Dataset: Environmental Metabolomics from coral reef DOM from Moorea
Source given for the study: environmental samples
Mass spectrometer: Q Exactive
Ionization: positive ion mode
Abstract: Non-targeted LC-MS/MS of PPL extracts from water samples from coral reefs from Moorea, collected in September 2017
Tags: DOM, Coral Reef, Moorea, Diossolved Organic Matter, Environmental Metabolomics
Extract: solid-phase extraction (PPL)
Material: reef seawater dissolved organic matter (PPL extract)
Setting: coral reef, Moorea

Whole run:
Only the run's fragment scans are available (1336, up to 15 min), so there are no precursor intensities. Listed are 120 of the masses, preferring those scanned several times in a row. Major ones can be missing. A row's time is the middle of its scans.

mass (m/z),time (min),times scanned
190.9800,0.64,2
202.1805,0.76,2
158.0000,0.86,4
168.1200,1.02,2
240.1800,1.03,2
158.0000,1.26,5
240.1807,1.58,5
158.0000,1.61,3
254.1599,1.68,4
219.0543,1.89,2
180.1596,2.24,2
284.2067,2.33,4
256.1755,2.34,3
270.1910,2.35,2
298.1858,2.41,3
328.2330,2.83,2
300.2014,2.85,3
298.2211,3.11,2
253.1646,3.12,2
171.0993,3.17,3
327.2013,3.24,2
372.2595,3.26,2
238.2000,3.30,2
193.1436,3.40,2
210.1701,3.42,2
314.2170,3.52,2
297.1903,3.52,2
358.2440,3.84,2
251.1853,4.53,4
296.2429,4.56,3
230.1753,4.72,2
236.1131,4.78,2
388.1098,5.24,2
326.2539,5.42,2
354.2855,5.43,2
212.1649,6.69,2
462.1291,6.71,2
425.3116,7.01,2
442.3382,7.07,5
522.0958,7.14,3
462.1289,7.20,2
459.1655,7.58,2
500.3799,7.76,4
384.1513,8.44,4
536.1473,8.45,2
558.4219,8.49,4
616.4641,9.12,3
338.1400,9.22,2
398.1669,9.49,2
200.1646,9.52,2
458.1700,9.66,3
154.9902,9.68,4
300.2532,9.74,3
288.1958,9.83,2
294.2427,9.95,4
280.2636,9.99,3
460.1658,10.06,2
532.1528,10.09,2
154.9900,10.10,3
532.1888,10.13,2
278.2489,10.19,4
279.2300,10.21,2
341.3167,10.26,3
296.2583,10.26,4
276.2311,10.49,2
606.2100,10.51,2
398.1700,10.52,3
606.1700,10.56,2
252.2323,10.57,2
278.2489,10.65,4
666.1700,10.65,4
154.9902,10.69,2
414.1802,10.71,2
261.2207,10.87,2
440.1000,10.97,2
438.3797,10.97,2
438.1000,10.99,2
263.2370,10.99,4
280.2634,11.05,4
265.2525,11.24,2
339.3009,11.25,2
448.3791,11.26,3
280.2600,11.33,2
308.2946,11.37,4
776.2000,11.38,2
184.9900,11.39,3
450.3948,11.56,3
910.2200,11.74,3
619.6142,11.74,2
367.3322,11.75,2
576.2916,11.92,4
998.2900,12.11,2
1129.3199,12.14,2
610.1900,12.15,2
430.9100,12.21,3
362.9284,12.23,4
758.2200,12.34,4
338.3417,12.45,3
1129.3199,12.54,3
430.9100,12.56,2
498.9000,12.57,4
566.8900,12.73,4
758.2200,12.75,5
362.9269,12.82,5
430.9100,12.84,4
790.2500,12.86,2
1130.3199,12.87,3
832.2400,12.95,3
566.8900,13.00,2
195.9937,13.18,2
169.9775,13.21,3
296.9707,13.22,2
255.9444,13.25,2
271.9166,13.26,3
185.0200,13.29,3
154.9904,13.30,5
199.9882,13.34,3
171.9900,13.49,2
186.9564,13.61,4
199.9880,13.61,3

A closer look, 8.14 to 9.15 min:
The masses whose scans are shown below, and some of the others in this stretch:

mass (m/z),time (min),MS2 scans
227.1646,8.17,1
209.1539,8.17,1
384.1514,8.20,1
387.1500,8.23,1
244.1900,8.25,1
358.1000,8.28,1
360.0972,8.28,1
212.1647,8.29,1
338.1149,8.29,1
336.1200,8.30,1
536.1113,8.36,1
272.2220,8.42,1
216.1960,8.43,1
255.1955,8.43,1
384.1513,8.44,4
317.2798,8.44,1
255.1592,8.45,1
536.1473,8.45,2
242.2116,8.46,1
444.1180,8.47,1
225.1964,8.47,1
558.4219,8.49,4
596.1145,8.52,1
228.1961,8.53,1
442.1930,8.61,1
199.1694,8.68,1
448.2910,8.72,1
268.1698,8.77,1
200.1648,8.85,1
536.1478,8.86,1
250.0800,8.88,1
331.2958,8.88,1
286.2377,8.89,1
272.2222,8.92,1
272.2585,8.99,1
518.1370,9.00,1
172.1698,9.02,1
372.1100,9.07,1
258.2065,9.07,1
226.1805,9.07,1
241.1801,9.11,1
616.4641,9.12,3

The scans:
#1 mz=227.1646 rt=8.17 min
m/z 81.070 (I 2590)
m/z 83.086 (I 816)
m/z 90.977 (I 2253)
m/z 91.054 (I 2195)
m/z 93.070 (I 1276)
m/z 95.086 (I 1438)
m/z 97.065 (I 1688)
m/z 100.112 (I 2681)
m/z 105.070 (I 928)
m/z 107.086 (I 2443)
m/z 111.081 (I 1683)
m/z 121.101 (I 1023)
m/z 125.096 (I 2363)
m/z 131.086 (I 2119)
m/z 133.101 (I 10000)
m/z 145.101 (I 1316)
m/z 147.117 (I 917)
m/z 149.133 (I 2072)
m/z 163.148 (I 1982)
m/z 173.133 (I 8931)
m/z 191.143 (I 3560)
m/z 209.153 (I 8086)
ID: Ion formula C13H23O3+; adduct and structure open.
Peaks: 209.153 C13H21O2+ (loss of H2O); 191.143 C13H19O+ (loss of 2 H2O); 173.133 C13H17+ (loss of 3 H2O); 163.148 C12H19+ (loss of CH2O2 + H2O); 149.133 C11H17+ (loss of C2H6O3); 147.117 C11H15+; 145.101 C11H13+; 133.101 C10H13+; 131.086 C10H11+; 125.096 C8H13O+; 121.101 C9H13+; 111.081 C7H11O+; 107.086 C8H11+; 105.070 C8H9+; 97.065 C6H9O+; 95.086 C7H11+; 93.070 C7H9+; 91.054 C7H7+; 83.086 C6H11+; 81.070 C6H9+

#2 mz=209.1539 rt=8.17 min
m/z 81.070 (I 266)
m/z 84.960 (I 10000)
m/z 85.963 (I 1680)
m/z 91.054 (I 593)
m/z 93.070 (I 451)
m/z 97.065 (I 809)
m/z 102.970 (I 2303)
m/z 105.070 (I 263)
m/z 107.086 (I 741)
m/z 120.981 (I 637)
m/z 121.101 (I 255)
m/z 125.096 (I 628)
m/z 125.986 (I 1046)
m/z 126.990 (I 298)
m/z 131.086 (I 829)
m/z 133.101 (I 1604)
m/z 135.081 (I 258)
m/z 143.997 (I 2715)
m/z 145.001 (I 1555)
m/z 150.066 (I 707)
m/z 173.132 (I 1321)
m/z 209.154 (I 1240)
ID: Ion formula C13H21O2+; adduct and structure open. A better scan would help confirm this. Much of the strong signal is not assigned to this ion.

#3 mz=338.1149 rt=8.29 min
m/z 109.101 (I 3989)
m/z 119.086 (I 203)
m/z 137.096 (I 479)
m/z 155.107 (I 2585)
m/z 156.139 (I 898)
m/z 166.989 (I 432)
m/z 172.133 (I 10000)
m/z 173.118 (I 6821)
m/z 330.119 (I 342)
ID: Tentative composition C17H21ClNO4+.
Possible structures for C17H20ClNO4 [M+H]+ (probability): COc1ccc(Cl)cc1NC(=O)C12CCC(C)(C(=O)O1)C2(C)C: 46%; none of these: 54%
Peaks: 173.118 C9H17O3+; 172.133 C9H18NO2+; 166.989 C8H4ClO2+; 156.139 C9H18NO+; 155.107 C9H15O2+; 137.096 C9H13O+; 109.101 C8H13+

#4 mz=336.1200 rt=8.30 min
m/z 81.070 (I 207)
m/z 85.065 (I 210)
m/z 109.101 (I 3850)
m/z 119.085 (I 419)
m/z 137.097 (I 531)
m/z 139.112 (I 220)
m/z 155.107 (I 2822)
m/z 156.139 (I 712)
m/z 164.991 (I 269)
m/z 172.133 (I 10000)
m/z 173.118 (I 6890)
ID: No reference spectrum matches. Candidate ion formulas, none certain: C15H18N3O6+, score 0.39. Fragments with one fitting formula: 173.118 C9H17O3+, 172.133 C9H18NO2+, 156.139 C9H18NO+, 155.107 C9H15O2+, 137.097 C9H13O+, 109.101 C8H13+.

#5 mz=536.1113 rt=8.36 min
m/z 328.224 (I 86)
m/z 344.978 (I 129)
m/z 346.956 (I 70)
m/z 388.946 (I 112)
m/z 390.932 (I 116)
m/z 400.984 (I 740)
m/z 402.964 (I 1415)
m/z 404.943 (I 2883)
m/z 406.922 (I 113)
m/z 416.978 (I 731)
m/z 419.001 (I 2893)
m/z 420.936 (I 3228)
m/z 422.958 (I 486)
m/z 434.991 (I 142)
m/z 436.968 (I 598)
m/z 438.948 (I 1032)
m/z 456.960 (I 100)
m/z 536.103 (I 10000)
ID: Reads as inorganic or metal-containing ion.

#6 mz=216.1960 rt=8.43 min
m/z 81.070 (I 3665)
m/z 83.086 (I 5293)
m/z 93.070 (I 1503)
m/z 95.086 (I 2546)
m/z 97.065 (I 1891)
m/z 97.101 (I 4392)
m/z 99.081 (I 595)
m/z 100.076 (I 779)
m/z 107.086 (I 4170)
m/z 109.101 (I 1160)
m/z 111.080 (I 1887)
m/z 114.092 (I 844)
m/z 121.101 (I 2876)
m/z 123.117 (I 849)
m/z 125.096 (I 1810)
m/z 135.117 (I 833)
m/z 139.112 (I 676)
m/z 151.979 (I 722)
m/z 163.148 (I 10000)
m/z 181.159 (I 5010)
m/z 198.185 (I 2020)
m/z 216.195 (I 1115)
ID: Ion formula C12H26NO2+; adduct and structure open.
Peaks: 216.195 precursor; 198.185 C12H24NO+ (loss of H2O); 181.159 C12H21O+ (loss of H2O + NH3); 163.148 C12H19+ (loss of 2 H2O + NH3); 139.112 C9H15O+; 135.117 C10H15+; 123.117 C9H15+; 121.101 C9H13+; 114.092 C6H12NO+; 111.080 C7H11O+; 109.101 C8H13+; 107.086 C8H11+; 100.076 C5H10NO+; 99.081 C6H11O+; 97.101 C7H13+; 97.065 C6H9O+; 95.086 C7H11+; 93.070 C7H9+; 83.086 C6H11+; 81.070 C6H9+

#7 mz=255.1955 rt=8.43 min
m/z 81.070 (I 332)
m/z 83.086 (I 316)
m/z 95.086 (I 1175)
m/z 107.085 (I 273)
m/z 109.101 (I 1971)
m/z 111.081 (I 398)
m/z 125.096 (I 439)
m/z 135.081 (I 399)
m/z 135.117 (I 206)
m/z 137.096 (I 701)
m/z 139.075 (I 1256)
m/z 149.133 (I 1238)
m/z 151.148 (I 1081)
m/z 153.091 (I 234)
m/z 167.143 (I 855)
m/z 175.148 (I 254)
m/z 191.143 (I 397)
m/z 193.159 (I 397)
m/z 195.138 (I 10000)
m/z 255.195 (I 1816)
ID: Ion formula C15H27O3+; adduct and structure open.
Peaks: 255.195 precursor; 195.138 C12H19O2+ (loss of C3H8O); 167.143 C11H19O+ (loss of C4H8O2); 151.148 C11H19+; 149.133 C11H17+; 139.075 C8H11O2+; 137.096 C9H13O+; 125.096 C8H13O+; 109.101 C8H13+; 95.086 C7H11+

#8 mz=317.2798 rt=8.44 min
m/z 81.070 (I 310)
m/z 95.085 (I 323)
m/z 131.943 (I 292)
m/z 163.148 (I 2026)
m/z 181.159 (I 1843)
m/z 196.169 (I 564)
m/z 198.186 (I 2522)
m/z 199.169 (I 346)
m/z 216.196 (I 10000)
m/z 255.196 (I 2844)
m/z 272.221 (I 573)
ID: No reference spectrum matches. Candidate ion formulas, none certain: C17H37N2O3+, score 0.46.

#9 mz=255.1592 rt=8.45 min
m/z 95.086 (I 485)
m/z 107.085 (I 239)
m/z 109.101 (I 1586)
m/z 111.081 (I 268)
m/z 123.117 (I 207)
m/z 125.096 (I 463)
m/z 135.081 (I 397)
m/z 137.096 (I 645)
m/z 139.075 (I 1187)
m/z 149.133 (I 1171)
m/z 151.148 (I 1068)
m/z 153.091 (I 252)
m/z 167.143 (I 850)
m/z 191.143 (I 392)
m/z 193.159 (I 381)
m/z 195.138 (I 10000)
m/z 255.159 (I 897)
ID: Ion formula C14H23O4+; adduct and structure open.
Peaks: 255.159 precursor; 195.138 C12H19O2+ (loss of C2H4O2); 167.143 C11H19O+ (loss of C3H4O3); 151.148 C11H19+; 149.133 C11H17+; 139.075 C8H11O2+; 137.096 C9H13O+; 125.096 C8H13O+; 109.101 C8H13+; 95.086 C7H11+

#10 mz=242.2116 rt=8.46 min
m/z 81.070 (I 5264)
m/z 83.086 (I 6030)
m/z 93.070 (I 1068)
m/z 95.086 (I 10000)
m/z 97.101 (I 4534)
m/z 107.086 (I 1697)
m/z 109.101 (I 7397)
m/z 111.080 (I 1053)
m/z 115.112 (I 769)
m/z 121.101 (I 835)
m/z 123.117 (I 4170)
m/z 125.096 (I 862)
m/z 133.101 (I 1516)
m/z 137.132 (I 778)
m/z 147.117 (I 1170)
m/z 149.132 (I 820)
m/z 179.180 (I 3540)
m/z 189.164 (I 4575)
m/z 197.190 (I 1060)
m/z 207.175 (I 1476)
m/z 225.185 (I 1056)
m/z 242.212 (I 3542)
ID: Ion formula C14H28NO2+; adduct and structure open.
Peaks: 242.212 precursor; 225.185 C14H25O2+ (loss of NH3); 207.175 C14H23O+ (loss of H2O + NH3); 197.190 C13H25O+ (loss of CH3NO); 189.164 C14H21+ (loss of 2 H2O + NH3); 179.180 C13H23+ (loss of CH5NO2); 149.132 C11H17+; 147.117 C11H15+; 137.132 C10H17+; 133.101 C10H13+; 125.096 C8H13O+; 123.117 C9H15+; 121.101 C9H13+; 115.112 C7H15O+; 111.080 C7H11O+; 109.101 C8H13+; 107.086 C8H11+; 97.101 C7H13+; 95.086 C7H11+; 93.070 C7H9+; 83.086 C6H11+; 81.070 C6H9+

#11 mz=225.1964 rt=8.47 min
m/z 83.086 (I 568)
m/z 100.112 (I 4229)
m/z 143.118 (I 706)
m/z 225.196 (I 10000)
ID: Dicyclohexylurea, O=C(NC1CCCCC1)NC1CCCCC1; C13H24N2O, [M+H]+. No standard was run. Class: Organic carbonic acids and derivatives.
Possible structures for C13H24N2O [M+H]+ (probability): Dicyclohexylurea, O=C(NC1CCCCC1)NC1CCCCC1: 98%; none of these: 2%
Peaks: 225.196 precursor; 143.118 C7H15N2O+ from *NC(=O)NC1CCCCC1; 100.112 C6H14N+ from *NC1CCCCC1; 83.086 C6H11+ from *C1CCCCC1

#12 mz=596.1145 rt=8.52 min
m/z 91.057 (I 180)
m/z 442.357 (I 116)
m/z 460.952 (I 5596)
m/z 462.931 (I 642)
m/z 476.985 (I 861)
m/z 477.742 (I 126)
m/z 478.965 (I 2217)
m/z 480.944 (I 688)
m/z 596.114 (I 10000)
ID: Reads as inorganic or metal-containing ion.

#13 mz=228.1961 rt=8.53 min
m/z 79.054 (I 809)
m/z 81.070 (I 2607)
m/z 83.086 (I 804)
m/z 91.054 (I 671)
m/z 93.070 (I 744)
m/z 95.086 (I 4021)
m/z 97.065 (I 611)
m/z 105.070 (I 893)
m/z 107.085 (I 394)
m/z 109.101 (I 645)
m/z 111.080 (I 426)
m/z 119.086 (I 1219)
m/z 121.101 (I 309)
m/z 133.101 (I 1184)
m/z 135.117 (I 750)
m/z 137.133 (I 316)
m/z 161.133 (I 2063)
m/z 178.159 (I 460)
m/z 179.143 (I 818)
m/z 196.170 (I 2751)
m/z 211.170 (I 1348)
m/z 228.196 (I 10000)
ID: Likely formula C13H25NO2 ([M+H]+, ion C13H26NO2+).
Peaks: 228.196 precursor; 211.170 C13H23O2+ (loss of NH3); 196.170 C12H22NO+ (loss of CH4O); 179.143 C12H19O+; 178.159 C12H20N+; 161.133 C12H17+; 137.133 C10H17+ (loss of C3H9NO2); 135.117 C10H15+; 133.101 C10H13+; 121.101 C9H13+; 119.086 C9H11+; 111.080 C7H11O+; 109.101 C8H13+; 107.085 C8H11+; 105.070 C8H9+; 97.065 C6H9O+; 95.086 C7H11+; 93.070 C7H9+; 91.054 C7H7+; 83.086 C6H11+; 81.070 C6H9+; 79.054 C6H7+

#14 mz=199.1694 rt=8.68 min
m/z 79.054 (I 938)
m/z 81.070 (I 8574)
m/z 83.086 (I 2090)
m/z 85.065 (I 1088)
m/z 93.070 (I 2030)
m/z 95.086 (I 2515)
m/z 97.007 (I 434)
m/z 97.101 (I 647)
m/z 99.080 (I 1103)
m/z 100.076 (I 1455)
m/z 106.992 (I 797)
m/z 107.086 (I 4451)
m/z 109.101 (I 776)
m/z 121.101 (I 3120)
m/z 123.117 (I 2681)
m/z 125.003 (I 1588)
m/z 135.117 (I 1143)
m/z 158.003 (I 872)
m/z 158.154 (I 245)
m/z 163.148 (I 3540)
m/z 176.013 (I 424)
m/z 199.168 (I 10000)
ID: Ion formula C12H23O2+; adduct and structure open.
Peaks: 199.168 precursor; 163.148 C12H19+ (loss of 2 H2O); 135.117 C10H15+; 123.117 C9H15+ (loss of C3H8O2); 121.101 C9H13+; 109.101 C8H13+ (loss of C4H10O2); 107.086 C8H11+; 99.080 C6H11O+; 97.101 C7H13+; 95.086 C7H11+; 93.070 C7H9+; 85.065 C5H9O+; 83.086 C6H11+; 81.070 C6H9+; 79.054 C6H7+

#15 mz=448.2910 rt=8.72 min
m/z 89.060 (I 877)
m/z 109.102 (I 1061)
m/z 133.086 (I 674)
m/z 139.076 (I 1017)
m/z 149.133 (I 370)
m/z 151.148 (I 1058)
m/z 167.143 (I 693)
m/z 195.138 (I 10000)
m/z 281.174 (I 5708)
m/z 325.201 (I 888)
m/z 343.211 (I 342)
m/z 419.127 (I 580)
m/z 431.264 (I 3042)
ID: Tentative composition C22H42NO8+.
Peaks: 431.264 C22H39O8+ (loss of NH3); 195.138 C12H19O2+; 167.143 C11H19O+; 151.148 C11H19+; 139.076 C8H11O2+; 133.086 C6H13O3+; 109.102 C8H13+; 89.060 C4H9O2+

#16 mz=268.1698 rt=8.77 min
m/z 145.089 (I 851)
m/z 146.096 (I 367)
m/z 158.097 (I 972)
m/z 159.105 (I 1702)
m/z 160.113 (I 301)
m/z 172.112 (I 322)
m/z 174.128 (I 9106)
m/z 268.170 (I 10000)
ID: Likely formula C18H21NO ([M+H]+, ion C18H22NO+).
Peaks: 268.170 precursor; 174.128 C12H16N+ (loss of C6H6O); 159.105 C11H13N+•; 158.097 C11H12N+; 146.096 C10H12N+

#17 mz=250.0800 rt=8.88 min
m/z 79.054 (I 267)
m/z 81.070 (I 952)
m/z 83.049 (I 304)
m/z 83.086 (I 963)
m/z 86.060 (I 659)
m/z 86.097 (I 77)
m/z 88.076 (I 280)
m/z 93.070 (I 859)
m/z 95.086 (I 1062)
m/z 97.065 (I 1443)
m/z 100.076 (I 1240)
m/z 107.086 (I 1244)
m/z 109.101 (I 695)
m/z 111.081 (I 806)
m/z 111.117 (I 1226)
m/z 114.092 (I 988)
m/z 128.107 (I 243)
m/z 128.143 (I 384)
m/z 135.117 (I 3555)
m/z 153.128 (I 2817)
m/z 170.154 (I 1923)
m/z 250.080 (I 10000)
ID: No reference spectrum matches. Formula: undetermined. Fragments with one fitting formula: 114.092 C6H12NO+, 100.076 C5H10NO+, 97.065 C6H9O+, 88.076 C4H10NO+, 86.060 C4H8NO+, 83.049 C5H7O+.

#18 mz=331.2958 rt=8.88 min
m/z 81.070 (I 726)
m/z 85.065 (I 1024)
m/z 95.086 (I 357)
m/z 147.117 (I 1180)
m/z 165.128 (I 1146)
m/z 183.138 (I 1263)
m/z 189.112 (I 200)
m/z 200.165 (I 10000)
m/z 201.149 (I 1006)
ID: Tentative composition C18H39N2O3+. This ion alone may not settle the call.
Peaks: 201.149 C11H21O3+; 200.165 C11H22NO2+; 165.128 C11H17O+; 147.117 C11H15+; 85.065 C5H9O+; 81.070 C6H9+

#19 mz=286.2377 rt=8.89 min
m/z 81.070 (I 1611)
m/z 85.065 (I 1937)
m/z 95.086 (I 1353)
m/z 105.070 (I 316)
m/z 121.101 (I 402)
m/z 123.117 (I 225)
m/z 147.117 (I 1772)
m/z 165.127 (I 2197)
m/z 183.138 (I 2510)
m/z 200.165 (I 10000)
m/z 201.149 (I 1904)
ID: Likely formula C16H31NO3 ([M+H]+, ion C16H32NO3+).
Peaks: 201.149 C11H21O3+ (loss of C5H11N); 200.165 C11H22NO2+ (loss of C5H10O); 183.138 C11H19O2+; 147.117 C11H15+; 121.101 C9H13+; 95.086 C7H11+; 85.065 C5H9O+; 81.070 C6H9+

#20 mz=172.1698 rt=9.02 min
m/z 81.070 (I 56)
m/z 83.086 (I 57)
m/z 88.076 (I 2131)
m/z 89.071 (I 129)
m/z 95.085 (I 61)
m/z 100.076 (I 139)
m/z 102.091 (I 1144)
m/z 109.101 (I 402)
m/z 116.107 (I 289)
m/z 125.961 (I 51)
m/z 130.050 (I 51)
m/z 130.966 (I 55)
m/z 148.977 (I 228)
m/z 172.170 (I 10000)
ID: Likely formula C10H21NO ([M+H]+, ion C10H22NO+).
Possible structures for C10H21NO [M+H]+ (probability): Decanamide, CCCCCCCCCC(N)=O: 12%; N,N-Dimethyloctanamide, CCCCCCCC(=O)N(C)C: 7%; none of these: 81%
Peaks: 172.170 precursor; 116.107 C6H14NO+ (loss of C4H8); 109.101 C8H13+; 102.091 C5H12NO+ (loss of C5H10); 100.076 C5H10NO+ (loss of C5H12); 88.076 C4H10NO+ (loss of C6H12)

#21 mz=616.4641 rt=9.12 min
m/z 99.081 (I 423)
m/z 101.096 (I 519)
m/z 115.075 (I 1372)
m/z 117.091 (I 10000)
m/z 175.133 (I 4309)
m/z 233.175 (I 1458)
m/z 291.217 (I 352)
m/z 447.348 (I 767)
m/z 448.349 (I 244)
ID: [M+NH4]+ of C30H62O11: PPG (10), CC(O)COC(C)COC(C)COC(C)COC(C)COC(C)COC(C)COC(C)COC(C)COC(C)CO, or an isomer much like it. Class: Organooxygen compounds.
Possible structures for C30H62O11 [M+NH4]+ (probability): PPG (10), CC(O)COC(C)COC(C)COC(C)COC(C)COC(C)COC(C)COC(C)COC(C)COC(C)CO: 48%; CC(O)COC(C)COC(C)COC(C)COC(C)COCC(C)OCC(C)OCC(C)OCC(C)OCC(C)O: 10%; none of these: 42%
Peaks: 233.175 C12H25O4+; 175.133 C9H19O3+; 117.091 C6H13O2+; 115.075 C6H11O2+; 101.096 C6H13O+; 99.081 C6H11O+

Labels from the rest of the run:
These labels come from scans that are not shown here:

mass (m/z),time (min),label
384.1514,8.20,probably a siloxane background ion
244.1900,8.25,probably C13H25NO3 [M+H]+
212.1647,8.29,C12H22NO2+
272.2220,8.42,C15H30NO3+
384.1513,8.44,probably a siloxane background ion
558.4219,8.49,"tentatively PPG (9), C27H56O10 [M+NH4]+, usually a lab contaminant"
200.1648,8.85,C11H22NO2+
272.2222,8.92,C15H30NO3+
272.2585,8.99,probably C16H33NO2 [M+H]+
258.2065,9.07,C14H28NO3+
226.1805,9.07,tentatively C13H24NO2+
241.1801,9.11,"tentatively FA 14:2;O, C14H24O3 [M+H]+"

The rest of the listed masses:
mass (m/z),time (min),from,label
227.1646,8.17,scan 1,C13H23O3+
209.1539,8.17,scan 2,probably C13H21O2+ (the spectrum may be mixed)
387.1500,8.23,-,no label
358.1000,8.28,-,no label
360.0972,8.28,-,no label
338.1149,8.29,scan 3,tentatively C17H21ClNO4+
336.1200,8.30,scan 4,no label
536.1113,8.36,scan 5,probably an inorganic or metal-containing ion
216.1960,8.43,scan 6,C12H26NO2+
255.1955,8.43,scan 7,C15H27O3+
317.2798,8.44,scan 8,no label
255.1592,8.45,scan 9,C14H23O4+
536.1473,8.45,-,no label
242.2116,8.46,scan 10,C14H28NO2+
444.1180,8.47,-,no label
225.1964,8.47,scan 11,"Dicyclohexylurea, C13H24N2O [M+H]+, usually a lab contaminant"
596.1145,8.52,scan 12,probably an inorganic or metal-containing ion
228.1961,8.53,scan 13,probably C13H25NO2 [M+H]+
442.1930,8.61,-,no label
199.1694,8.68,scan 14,C12H23O2+
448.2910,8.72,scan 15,tentatively C22H42NO8+
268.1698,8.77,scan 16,probably C18H21NO [M+H]+
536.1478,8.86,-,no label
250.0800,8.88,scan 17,no label
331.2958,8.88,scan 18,tentatively C18H39N2O3+
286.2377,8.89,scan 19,probably C16H31NO3 [M+H]+
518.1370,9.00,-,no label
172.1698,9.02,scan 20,probably C10H21NO [M+H]+
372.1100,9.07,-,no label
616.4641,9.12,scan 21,"PPG (10) or an isomer, C30H62O11 [M+NH4]+, usually a lab contaminant"